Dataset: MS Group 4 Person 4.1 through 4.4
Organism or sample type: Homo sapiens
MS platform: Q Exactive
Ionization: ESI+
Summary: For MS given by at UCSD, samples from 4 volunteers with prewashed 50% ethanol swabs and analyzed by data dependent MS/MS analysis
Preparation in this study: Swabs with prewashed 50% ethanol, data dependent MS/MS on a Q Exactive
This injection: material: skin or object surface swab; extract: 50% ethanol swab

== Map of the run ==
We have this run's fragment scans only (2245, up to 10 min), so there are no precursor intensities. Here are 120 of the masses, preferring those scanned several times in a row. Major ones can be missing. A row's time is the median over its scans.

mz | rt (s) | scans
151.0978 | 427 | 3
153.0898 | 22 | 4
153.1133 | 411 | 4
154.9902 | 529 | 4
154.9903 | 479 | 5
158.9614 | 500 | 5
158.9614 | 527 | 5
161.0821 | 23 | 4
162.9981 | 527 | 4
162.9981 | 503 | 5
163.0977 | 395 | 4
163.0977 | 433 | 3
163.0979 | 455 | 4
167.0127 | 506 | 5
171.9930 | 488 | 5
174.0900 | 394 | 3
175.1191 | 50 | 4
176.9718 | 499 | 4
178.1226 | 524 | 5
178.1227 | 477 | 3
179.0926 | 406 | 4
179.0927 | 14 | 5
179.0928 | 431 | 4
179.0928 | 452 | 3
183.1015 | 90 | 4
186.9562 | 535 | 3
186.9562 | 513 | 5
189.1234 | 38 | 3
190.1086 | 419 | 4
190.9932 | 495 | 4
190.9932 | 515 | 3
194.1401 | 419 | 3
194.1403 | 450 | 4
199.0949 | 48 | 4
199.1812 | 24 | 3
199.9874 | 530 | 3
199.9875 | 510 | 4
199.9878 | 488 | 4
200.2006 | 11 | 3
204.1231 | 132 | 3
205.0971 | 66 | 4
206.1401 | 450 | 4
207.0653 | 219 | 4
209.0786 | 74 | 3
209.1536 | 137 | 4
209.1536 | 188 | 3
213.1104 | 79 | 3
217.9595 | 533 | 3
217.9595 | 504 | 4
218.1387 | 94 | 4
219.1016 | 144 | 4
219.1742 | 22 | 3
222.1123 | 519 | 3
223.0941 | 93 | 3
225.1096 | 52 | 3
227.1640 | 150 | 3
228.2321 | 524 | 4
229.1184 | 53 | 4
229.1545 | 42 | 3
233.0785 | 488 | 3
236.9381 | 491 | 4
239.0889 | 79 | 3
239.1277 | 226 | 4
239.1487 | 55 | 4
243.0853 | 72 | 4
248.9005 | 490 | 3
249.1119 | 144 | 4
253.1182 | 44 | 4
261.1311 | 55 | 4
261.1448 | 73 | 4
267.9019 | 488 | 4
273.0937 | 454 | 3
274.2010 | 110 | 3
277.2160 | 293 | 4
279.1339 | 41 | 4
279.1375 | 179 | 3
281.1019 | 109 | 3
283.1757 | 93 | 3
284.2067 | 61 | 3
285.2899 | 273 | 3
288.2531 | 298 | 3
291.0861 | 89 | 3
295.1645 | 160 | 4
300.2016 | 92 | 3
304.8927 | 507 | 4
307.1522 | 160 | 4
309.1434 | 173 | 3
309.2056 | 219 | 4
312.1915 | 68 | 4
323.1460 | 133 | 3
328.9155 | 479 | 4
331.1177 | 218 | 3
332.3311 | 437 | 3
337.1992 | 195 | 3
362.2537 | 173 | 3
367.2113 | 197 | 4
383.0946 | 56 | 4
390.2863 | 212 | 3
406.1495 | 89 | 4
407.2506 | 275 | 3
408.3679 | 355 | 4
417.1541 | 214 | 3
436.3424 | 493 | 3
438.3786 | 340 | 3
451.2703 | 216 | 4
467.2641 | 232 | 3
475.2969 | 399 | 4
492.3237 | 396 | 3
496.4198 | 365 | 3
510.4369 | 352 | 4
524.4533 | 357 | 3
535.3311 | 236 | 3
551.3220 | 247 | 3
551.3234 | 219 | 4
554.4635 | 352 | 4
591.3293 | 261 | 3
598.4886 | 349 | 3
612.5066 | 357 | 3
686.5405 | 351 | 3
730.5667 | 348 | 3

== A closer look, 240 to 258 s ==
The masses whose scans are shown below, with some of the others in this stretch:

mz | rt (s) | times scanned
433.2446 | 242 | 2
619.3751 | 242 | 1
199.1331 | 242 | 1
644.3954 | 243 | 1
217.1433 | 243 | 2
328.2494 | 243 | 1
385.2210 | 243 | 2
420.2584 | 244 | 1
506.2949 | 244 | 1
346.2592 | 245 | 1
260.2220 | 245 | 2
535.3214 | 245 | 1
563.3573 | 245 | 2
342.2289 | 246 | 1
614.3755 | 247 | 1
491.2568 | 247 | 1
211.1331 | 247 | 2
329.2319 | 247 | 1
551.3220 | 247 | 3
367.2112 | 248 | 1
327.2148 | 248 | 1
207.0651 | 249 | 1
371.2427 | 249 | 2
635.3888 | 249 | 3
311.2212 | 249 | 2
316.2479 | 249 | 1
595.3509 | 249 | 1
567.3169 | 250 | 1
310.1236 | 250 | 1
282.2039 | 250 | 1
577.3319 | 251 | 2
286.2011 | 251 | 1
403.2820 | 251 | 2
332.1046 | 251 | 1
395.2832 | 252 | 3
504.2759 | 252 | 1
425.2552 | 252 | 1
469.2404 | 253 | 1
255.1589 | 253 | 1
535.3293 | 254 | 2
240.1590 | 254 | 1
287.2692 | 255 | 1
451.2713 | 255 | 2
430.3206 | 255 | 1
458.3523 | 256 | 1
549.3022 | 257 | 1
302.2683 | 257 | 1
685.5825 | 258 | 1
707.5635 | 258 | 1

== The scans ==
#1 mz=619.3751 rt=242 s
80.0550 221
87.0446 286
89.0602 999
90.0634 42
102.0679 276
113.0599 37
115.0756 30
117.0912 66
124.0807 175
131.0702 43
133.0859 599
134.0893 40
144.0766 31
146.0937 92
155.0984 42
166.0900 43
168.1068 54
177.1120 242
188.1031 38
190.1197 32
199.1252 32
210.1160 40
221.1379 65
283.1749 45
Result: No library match. No formula scored well. Low-mass fragments fit 133.0859 C6H13O3+, 117.0912 C6H13O2+, 89.0602 C4H9O2+, 87.0446 C4H7O2+.

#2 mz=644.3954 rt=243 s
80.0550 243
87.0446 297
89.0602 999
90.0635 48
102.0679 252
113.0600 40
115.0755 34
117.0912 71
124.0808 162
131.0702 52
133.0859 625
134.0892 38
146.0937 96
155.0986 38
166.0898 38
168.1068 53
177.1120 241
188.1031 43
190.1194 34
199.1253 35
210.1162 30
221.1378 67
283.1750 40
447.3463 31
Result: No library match. No formula scored well. Low-mass fragments fit 133.0859 C6H13O3+, 131.0702 C6H11O3+, 117.0912 C6H13O2+, 89.0602 C4H9O2+, 87.0446 C4H7O2+.

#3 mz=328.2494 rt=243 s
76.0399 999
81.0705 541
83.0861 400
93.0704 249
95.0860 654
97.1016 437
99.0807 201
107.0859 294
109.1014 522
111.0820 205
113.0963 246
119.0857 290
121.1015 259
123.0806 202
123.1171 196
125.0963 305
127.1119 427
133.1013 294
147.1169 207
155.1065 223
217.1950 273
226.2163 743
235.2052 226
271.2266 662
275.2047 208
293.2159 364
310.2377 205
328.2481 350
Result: Ion C18H34NO4+, likely [M+H]+ of C18H33NO4; structure open. Confidence 0.74. Class: Carboxylic acids and derivatives.
Annotated peaks: m/z 76.0399 C2H6NO2+; m/z 81.0705 C6H9+; m/z 83.0861 C6H11+; m/z 93.0704 C7H9+; m/z 95.0860 C7H11+; m/z 97.1016 C7H13+; m/z 99.0807 C6H11O+; m/z 107.0859 C8H11+; m/z 109.1014 C8H13+; m/z 113.0963 C7H13O+; m/z 119.0857 C9H11+; m/z 121.1015 C9H13+; m/z 123.0806 C8H11O+; m/z 123.1171 C9H15+; m/z 125.0963 C8H13O+; m/z 127.1119 C8H15O+; m/z 133.1013 C10H13+; m/z 147.1169 C11H15+; m/z 155.1065 C9H15O2+ (loss of C9H19NO2); m/z 217.1950 C16H25+; m/z 226.2163 C14H28NO+ (loss of C4H6O3); m/z 235.2052 C16H27O+ (loss of C2H7NO3); m/z 271.2266 C16H31O3+ (loss of C2H3NO); m/z 310.2377 C18H32NO3+ (loss of H2O); m/z 328.2481 C18H34NO4+ (precursor)

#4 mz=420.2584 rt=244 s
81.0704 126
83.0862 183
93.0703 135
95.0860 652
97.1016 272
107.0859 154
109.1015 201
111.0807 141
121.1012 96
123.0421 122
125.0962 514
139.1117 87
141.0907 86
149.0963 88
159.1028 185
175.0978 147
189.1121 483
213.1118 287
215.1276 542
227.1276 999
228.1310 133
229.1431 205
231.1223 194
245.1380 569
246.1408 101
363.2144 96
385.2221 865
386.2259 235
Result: Best ion formula, uncertain: C20H38NO8+.
Annotated peaks: m/z 81.0704 C6H9+; m/z 83.0862 C6H11+; m/z 93.0703 C7H9+; m/z 95.0860 C7H11+; m/z 97.1016 C7H13+; m/z 107.0859 C8H11+; m/z 109.1015 C8H13+; m/z 111.0807 C7H11O+; m/z 121.1012 C9H13+; m/z 125.0962 C8H13O+; m/z 139.1117 C9H15O+; m/z 141.0907 C8H13O2+; m/z 149.0963 C10H13O+; m/z 189.1121 C9H17O4+; m/z 213.1118 C11H17O4+; m/z 215.1276 C11H19O4+; m/z 227.1276 C12H19O4+ (loss of C8H19NO4); m/z 229.1431 C12H21O4+ (loss of C8H17NO4); m/z 231.1223 C11H19O5+ (loss of C9H19NO3); m/z 245.1380 C12H21O5+ (loss of C8H17NO3); m/z 385.2221 C20H33O7+ (loss of H2O + NH3)

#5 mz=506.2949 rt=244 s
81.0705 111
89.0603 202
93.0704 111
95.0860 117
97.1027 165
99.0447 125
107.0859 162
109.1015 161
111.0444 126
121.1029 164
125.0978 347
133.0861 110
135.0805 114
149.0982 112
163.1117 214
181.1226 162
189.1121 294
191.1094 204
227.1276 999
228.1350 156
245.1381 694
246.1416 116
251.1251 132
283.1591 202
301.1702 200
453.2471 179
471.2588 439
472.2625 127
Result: Best ion formula, uncertain: C24H44NO10+. Confidence 0.88.
Annotated peaks: m/z 81.0705 C6H9+; m/z 89.0603 C4H9O2+; m/z 93.0704 C7H9+; m/z 95.0860 C7H11+; m/z 99.0447 C5H7O2+; m/z 107.0859 C8H11+; m/z 109.1015 C8H13+; m/z 111.0444 C6H7O2+; m/z 133.0861 C6H13O3+; m/z 135.0805 C9H11O+; m/z 163.1117 C11H15O+; m/z 181.1226 C11H17O2+; m/z 189.1121 C9H17O4+; m/z 227.1276 C12H19O4+; m/z 245.1381 C12H21O5+; m/z 453.2471 C24H37O8+ (loss of 2 H2O + NH3); m/z 471.2588 C24H39O9+ (loss of H2O + NH3)

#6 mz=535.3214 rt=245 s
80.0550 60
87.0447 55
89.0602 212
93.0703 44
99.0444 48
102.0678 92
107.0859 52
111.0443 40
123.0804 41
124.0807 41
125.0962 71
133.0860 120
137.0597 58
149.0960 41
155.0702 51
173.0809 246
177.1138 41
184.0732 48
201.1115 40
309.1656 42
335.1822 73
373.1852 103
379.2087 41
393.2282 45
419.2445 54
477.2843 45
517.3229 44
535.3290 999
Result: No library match. Formula candidates: C25H47N2O10+, score 0.29. Low-mass fragments fit 155.0702 C8H11O3+, 133.0860 C6H13O3+, 125.0962 C8H13O+, 123.0804 C8H11O+, 111.0443 C6H7O2+, 107.0859 C8H11+, 99.0444 C5H7O2+, 93.0703 C7H9+, 89.0602 C4H9O2+, 87.0447 C4H7O2+.

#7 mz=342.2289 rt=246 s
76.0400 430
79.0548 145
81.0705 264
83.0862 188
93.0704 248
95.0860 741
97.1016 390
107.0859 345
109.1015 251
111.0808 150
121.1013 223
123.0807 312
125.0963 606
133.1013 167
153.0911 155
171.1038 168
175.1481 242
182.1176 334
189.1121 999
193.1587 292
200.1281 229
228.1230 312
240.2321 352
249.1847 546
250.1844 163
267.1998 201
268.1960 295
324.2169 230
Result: Tentatively the lipid FA 16:2;O2 amide of glycine (C18H31NO5, [M+H]+). Confidence 0.54.
Annotated peaks: m/z 76.0400 C2H6NO2+; m/z 79.0548 C6H7+; m/z 81.0705 C6H9+; m/z 83.0862 C6H11+; m/z 93.0704 C7H9+; m/z 95.0860 C7H11+; m/z 97.1016 C7H13+; m/z 107.0859 C8H11+; m/z 109.1015 C8H13+; m/z 111.0808 C7H11O+; m/z 121.1013 C9H13+; m/z 123.0807 C8H11O+; m/z 125.0963 C8H13O+; m/z 133.1013 C10H13+; m/z 153.0911 C9H13O2+ (loss of C9H19NO3); m/z 171.1038 C12H13N+•; m/z 175.1481 C13H19+ (loss of C5H13NO5); m/z 182.1176 C10H16NO2+ (loss of C8H16O3); m/z 189.1121 C9H17O4+ (loss of C9H15NO); m/z 193.1587 C13H21O+ (loss of C5H11NO4); m/z 200.1281 C10H18NO3+ (loss of C8H14O2); m/z 228.1230 C11H18NO4+ (loss of C7H14O); m/z 240.2321 C15H30NO+ (loss of C3H2O4); m/z 249.1847 C16H25O2+ (loss of C2H7NO3); m/z 324.2169 C18H30NO4+ (loss of H2O)

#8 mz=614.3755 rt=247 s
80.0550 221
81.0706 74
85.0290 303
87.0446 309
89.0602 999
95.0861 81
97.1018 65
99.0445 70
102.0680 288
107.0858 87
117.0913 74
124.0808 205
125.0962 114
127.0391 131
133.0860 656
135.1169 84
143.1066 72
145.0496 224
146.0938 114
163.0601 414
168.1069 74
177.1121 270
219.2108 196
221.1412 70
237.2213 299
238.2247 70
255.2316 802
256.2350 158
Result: Ion C28H56NO13+, likely [M+NH4]+ of C28H52O13; structure open. This scan alone may not settle the call. Confidence 0.87.
Annotated peaks: m/z 81.0706 C6H9+; m/z 85.0290 C4H5O2+; m/z 87.0446 C4H7O2+; m/z 89.0602 C4H9O2+; m/z 95.0861 C7H11+; m/z 97.1018 C7H13+; m/z 99.0445 C5H7O2+; m/z 107.0858 C8H11+; m/z 117.0913 C6H13O2+; m/z 125.0962 C8H13O+; m/z 127.0391 C6H7O3+; m/z 133.0860 C6H13O3+; m/z 135.1169 C10H15+; m/z 143.1066 C8H15O2+; m/z 145.0496 C6H9O4+; m/z 163.0601 C6H11O5+; m/z 177.1121 C8H17O4+; m/z 219.2108 C16H27+; m/z 237.2213 C16H29O+; m/z 255.2316 C16H31O2+

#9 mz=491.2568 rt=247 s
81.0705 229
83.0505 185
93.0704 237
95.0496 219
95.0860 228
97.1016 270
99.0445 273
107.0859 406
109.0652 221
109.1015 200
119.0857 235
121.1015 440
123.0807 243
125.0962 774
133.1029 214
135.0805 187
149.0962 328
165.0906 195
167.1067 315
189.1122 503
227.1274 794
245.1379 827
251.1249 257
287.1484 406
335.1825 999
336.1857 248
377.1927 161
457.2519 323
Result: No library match. No formula scored well. Low-mass fragments fit 149.0962 C10H13O+, 135.0805 C9H11O+, 125.0962 C8H13O+, 123.0807 C8H11O+, 121.1015 C9H13+, 119.0857 C9H11+, 109.1015 C8H13+, 109.0652 C7H9O+, 107.0859 C8H11+, 99.0445 C5H7O2+, 97.1016 C7H13+, 95.0860 C7H11+, 95.0496 C6H7O+, 93.0704 C7H9+, 81.0705 C6H9+.

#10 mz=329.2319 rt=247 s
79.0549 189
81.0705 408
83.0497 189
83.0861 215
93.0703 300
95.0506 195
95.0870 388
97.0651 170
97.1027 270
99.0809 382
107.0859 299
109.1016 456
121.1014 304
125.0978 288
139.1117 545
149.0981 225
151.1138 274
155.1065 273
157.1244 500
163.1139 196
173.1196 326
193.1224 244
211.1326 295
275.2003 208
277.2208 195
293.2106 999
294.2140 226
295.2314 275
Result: Ion C18H33O5+, likely [M+H]+ of C18H32O5; structure open. Confidence 0.82.
Annotated peaks: m/z 79.0549 C6H7+; m/z 81.0705 C6H9+; m/z 83.0497 C5H7O+; m/z 83.0861 C6H11+; m/z 93.0703 C7H9+; m/z 97.0651 C6H9O+; m/z 99.0809 C6H11O+; m/z 107.0859 C8H11+; m/z 109.1016 C8H13+; m/z 121.1014 C9H13+; m/z 139.1117 C9H15O+ (loss of C9H18O4); m/z 155.1065 C9H15O2+ (loss of C9H18O3); m/z 211.1326 C12H19O3+ (loss of C6H14O2); m/z 275.2003 C18H27O2+ (loss of 3 H2O); m/z 293.2106 C18H29O3+ (loss of 2 H2O)

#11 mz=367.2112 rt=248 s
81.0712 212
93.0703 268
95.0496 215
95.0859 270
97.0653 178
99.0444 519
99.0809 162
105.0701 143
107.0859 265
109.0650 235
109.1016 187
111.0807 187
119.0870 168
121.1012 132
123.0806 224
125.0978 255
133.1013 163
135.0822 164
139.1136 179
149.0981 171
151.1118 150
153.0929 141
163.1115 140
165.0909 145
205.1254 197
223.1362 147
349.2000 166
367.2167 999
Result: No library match. Formula candidates: C20H31O6+, score 0.83. The first would be C20H30O6 as [M+H]+. If C20H31O6+: assigned product ions: 349.2000 C20H29O5+, 165.0909 C10H13O2+, 163.1115 C11H15O+, 151.1118 C10H15O+, 133.1013 C10H13+, 123.0806 C8H11O+, 121.1012 C9H13+, 111.0807 C7H11O+, 109.1016 C8H13+, 109.0650 C7H9O+, 107.0859 C8H11+, 105.0701 C8H9+, 99.0809 C6H11O+, 99.0444 C5H7O2+, 97.0653 C6H9O+, 95.0859 C7H11+, 95.0496 C6H7O+, 93.0703 C7H9+. Mass differences fit H2O to 349.2000.

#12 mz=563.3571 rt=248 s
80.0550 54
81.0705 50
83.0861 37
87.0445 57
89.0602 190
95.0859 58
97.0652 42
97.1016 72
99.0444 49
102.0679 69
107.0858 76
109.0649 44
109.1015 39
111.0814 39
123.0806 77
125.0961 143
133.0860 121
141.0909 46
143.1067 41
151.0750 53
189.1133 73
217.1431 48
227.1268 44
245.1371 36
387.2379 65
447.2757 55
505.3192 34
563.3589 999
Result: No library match. Formula candidates: C32H51O8+, score 0.75. If C32H51O8+: assigned ions: 447.2757 C26H39O6+, 387.2379 C20H35O7+, 217.1431 C11H21O4+, 151.0750 C9H11O2+, 143.1067 C8H15O2+, 141.0909 C8H13O2+, 125.0961 C8H13O+, 123.0806 C8H11O+, 111.0814 C7H11O+, 109.1015 C8H13+, 109.0649 C7H9O+, 107.0858 C8H11+, 99.0444 C5H7O2+, 97.1016 C7H13+, 97.0652 C6H9O+, 95.0859 C7H11+, 87.0445 C4H7O2+, 83.0861 C6H11+, 81.0705 C6H9+.

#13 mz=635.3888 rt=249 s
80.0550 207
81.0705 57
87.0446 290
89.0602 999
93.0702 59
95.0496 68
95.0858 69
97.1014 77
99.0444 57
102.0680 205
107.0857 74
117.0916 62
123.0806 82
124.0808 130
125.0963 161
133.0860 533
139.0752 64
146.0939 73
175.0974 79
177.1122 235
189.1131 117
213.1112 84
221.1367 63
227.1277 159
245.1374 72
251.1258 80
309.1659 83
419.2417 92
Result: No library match. Formula candidates: C34H55N2O9+, score 0.10. Low-mass fragments fit 133.0860 C6H13O3+, 125.0963 C8H13O+, 123.0806 C8H11O+, 117.0916 C6H13O2+, 107.0857 C8H11+, 99.0444 C5H7O2+, 97.1014 C7H13+, 95.0858 C7H11+, 95.0496 C6H7O+, 93.0702 C7H9+, 89.0602 C4H9O2+, 87.0446 C4H7O2+, 81.0705 C6H9+.

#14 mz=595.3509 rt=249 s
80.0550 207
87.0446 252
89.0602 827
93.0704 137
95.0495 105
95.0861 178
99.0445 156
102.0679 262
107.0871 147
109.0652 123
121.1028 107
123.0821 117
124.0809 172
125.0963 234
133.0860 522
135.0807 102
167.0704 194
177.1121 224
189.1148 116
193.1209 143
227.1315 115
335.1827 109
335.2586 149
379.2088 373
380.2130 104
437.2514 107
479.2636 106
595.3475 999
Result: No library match. No formula scored well. Low-mass fragments fit 135.0807 C9H11O+, 133.0860 C6H13O3+, 125.0963 C8H13O+, 109.0652 C7H9O+, 99.0445 C5H7O2+, 95.0861 C7H11+, 95.0495 C6H7O+, 93.0704 C7H9+, 89.0602 C4H9O2+, 87.0446 C4H7O2+.

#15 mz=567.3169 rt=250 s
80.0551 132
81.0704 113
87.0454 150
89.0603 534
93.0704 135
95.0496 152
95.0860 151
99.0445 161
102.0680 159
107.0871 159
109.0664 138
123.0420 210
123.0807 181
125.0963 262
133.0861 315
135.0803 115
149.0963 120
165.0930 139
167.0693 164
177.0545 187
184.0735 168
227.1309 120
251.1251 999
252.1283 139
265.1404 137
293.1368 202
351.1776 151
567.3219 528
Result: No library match. No formula scored well. Low-mass fragments fit 149.0963 C10H13O+, 133.0861 C6H13O3+, 125.0963 C8H13O+, 123.0807 C8H11O+, 99.0445 C5H7O2+, 95.0860 C7H11+, 95.0496 C6H7O+, 93.0704 C7H9+, 89.0603 C4H9O2+, 81.0704 C6H9+.

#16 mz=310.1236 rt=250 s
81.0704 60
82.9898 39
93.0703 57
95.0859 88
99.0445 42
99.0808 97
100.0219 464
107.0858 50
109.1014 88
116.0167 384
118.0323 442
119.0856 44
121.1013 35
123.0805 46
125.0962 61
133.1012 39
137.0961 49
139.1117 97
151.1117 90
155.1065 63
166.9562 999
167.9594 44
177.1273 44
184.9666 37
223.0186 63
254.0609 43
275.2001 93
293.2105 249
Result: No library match. No formula scored well. Low-mass fragments fit 151.1117 C10H15O+, 125.0962 C8H13O+, 109.1014 C8H13+, 99.0808 C6H11O+, 95.0859 C7H11+, 93.0703 C7H9+, 81.0704 C6H9+.

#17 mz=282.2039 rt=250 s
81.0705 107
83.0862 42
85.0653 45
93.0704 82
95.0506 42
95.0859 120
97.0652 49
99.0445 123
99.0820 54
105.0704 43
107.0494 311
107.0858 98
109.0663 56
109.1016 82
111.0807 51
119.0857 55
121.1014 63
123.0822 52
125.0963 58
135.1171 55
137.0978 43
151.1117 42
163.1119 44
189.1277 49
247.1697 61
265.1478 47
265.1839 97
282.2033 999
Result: [M+Na]+ of C14H29NO3, probably N,N-bis(2-hydroxyethyl)decanamide, CCCCCCCCCC(=O)N(CCO)CCO. Confidence 0.73. Class: Fatty Acyls. This ion alone may not settle the call.
Annotated peaks: m/z 81.0705 C6H9+; m/z 83.0862 C6H11+ (loss of C8H18NNaO3); m/z 85.0653 C5H9O+ (loss of C9H20NNaO2); m/z 93.0704 C7H9+; m/z 95.0859 C7H11+; m/z 97.0652 C6H9O+; m/z 99.0445 C5H7O2+; m/z 105.0704 C8H9+; m/z 107.0494 C7H7O+; m/z 107.0858 C8H11+; m/z 109.1016 C8H13+; m/z 111.0807 C7H11O+; m/z 119.0857 C9H11+; m/z 121.1014 C9H13+; m/z 125.0963 C8H13O+; m/z 135.1171 C10H15+; m/z 151.1117 C10H15O+; m/z 163.1119 C11H15O+; m/z 282.2033 C14H29NNaO3+ (precursor)

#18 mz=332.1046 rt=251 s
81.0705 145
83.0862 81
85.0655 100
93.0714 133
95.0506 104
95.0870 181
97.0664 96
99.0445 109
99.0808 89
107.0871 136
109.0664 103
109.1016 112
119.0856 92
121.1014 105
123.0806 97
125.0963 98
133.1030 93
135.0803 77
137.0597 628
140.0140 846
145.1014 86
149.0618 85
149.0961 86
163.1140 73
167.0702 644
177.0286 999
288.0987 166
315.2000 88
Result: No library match. No formula scored well. Low-mass fragments fit 149.0961 C10H13O+, 145.1014 C11H13+, 125.0963 C8H13O+, 123.0806 C8H11O+, 121.1014 C9H13+, 119.0856 C9H11+, 109.1016 C8H13+, 99.0808 C6H11O+, 99.0445 C5H7O2+, 85.0655 C5H9O+, 83.0862 C6H11+, 81.0705 C6H9+.

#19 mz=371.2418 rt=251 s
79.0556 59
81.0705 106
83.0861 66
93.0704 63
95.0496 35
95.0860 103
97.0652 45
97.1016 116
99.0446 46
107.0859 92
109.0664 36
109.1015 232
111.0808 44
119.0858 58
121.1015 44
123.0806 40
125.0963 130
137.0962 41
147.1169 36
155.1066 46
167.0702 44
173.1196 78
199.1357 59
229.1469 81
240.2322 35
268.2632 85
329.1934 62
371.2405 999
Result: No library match. No formula scored well. Low-mass fragments fit 147.1169 C11H15+, 137.0962 C9H13O+, 125.0963 C8H13O+, 123.0806 C8H11O+, 121.1015 C9H13+, 119.0858 C9H11+, 111.0808 C7H11O+, 109.1015 C8H13+, 107.0859 C8H11+, 99.0446 C5H7O2+, 97.1016 C7H13+, 97.0652 C6H9O+, 95.0860 C7H11+, 95.0496 C6H7O+, 93.0704 C7H9+, 83.0861 C6H11+, 81.0705 C6H9+.

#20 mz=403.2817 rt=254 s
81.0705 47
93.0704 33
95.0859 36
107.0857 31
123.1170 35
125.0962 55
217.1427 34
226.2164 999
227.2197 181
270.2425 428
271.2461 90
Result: Best ion formula, uncertain: C20H39N2O6+. Confidence 0.67.
Annotated peaks: m/z 81.0705 C6H9+; m/z 125.0962 C8H13O+; m/z 226.2164 C14H28NO+ (loss of C6H11NO5); m/z 270.2425 C16H32NO2+ (loss of C4H7NO4)
Structure candidates for C20H38N2O6 [M+H]+, most likely first: 0.28 CCCCCCCCCCCC(=O)N(CCO)CCN(CC(=O)O)CC(=O)O; 0.10 CCCCCCCCCCCC(=O)NCCN(CCOCC(=O)O)CC(=O)O; 0.62 not listed

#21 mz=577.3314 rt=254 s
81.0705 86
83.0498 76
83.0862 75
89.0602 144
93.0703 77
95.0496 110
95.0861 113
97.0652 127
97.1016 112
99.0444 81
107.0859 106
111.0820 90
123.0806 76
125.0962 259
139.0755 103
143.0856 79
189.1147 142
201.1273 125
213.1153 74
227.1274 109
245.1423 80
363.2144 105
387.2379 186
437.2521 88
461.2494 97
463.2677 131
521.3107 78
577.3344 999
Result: Best ion formula, uncertain: C30H50NaO9+. This spectrum alone may not be enough to confirm it. Confidence 0.61.
Annotated peaks: m/z 81.0705 C6H9+; m/z 83.0498 C5H7O+; m/z 83.0862 C6H11+; m/z 89.0602 C4H9O2+; m/z 93.0703 C7H9+; m/z 95.0496 C6H7O+; m/z 95.0861 C7H11+; m/z 97.0652 C6H9O+; m/z 97.1016 C7H13+; m/z 99.0444 C5H7O2+; m/z 107.0859 C8H11+; m/z 123.0806 C8H11O+; m/z 125.0962 C8H13O+; m/z 139.0755 C8H11O2+; m/z 143.0856 C11H11+; m/z 201.1273 C14H17O+; m/z 227.1274 C12H19O4+; m/z 363.2144 C19H32NaO5+; m/z 387.2379 C20H35O7+ (loss of C10H15NaO2); m/z 461.2494 C24H38NaO7+ (loss of C6H12O2); m/z 577.3344 C30H50NaO9+ (precursor)

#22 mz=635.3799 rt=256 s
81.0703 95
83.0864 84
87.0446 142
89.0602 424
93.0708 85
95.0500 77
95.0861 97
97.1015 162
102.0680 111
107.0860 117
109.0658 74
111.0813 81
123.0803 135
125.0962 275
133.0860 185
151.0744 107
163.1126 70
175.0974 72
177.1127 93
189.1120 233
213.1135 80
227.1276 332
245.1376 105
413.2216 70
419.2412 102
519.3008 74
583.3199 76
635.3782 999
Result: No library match. No formula scored well. Low-mass fragments fit 163.1126 C11H15O+, 133.0860 C6H13O3+, 125.0962 C8H13O+, 107.0860 C8H11+, 97.1015 C7H13+, 95.0861 C7H11+, 95.0500 C6H7O+, 89.0602 C4H9O2+, 87.0446 C4H7O2+, 81.0703 C6H9+.

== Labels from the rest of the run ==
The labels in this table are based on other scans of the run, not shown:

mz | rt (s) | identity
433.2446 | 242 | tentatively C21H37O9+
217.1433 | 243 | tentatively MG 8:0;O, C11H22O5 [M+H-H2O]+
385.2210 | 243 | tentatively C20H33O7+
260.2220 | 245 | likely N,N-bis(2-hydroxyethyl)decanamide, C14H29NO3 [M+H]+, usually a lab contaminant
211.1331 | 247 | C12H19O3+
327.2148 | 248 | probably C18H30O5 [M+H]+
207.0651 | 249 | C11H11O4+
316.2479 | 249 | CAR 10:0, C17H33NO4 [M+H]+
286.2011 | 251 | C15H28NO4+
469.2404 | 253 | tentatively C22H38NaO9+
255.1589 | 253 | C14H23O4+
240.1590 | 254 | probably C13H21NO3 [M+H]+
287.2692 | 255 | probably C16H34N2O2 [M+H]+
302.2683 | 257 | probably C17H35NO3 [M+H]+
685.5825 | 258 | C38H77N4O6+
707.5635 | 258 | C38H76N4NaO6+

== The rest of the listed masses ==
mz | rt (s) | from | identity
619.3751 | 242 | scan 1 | unknown
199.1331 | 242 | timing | probably [M+H-2H2O]+ of the molecule that gives 217.1433 (tentatively MG 8:0;O)
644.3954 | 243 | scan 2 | unknown
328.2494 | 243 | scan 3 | probably C18H33NO4 [M+H]+
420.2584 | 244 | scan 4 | tentatively C20H38NO8+
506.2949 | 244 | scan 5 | tentatively C24H44NO10+
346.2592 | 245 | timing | probably [M+NH4]+ of the molecule that gives 329.2319 (C18H32O5)
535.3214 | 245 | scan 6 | unknown
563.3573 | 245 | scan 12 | unknown
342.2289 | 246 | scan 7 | tentatively FA 16:2;O2 amide of glycine, C18H31NO5 [M+H]+
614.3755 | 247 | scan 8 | probably C28H52O13 [M+NH4]+
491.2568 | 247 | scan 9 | unknown
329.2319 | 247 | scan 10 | probably C18H32O5 [M+H]+
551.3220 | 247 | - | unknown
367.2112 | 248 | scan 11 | unknown
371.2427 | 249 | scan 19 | unknown
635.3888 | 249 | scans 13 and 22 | unknown
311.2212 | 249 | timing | probably [M+H-H2O]+ of the molecule that gives 329.2319 (C18H32O5)
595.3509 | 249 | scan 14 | unknown
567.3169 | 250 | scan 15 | unknown
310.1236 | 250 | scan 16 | unknown
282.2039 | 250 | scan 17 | likely N,N-bis(2-hydroxyethyl)decanamide, C14H29NO3 [M+Na]+, usually a lab contaminant
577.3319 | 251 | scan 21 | tentatively C30H50NaO9+
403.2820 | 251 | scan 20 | tentatively C20H39N2O6+
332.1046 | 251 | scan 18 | unknown
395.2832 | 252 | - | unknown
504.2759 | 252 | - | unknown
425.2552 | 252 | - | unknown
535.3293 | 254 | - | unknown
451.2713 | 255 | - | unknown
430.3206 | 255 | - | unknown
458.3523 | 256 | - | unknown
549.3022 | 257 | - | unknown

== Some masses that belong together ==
- At 243 s, 2 masses probably come from one molecule, tentatively MG 8:0;O (C11H22O5): 217.1433 [M+H-H2O]+ and 199.1331 [M+H-2H2O]+.
- At 247 s, 3 masses probably come from one molecule, C18H32O5: 329.2319 [M+H]+, 346.2592 [M+NH4]+ and 311.2212 [M+H-H2O]+.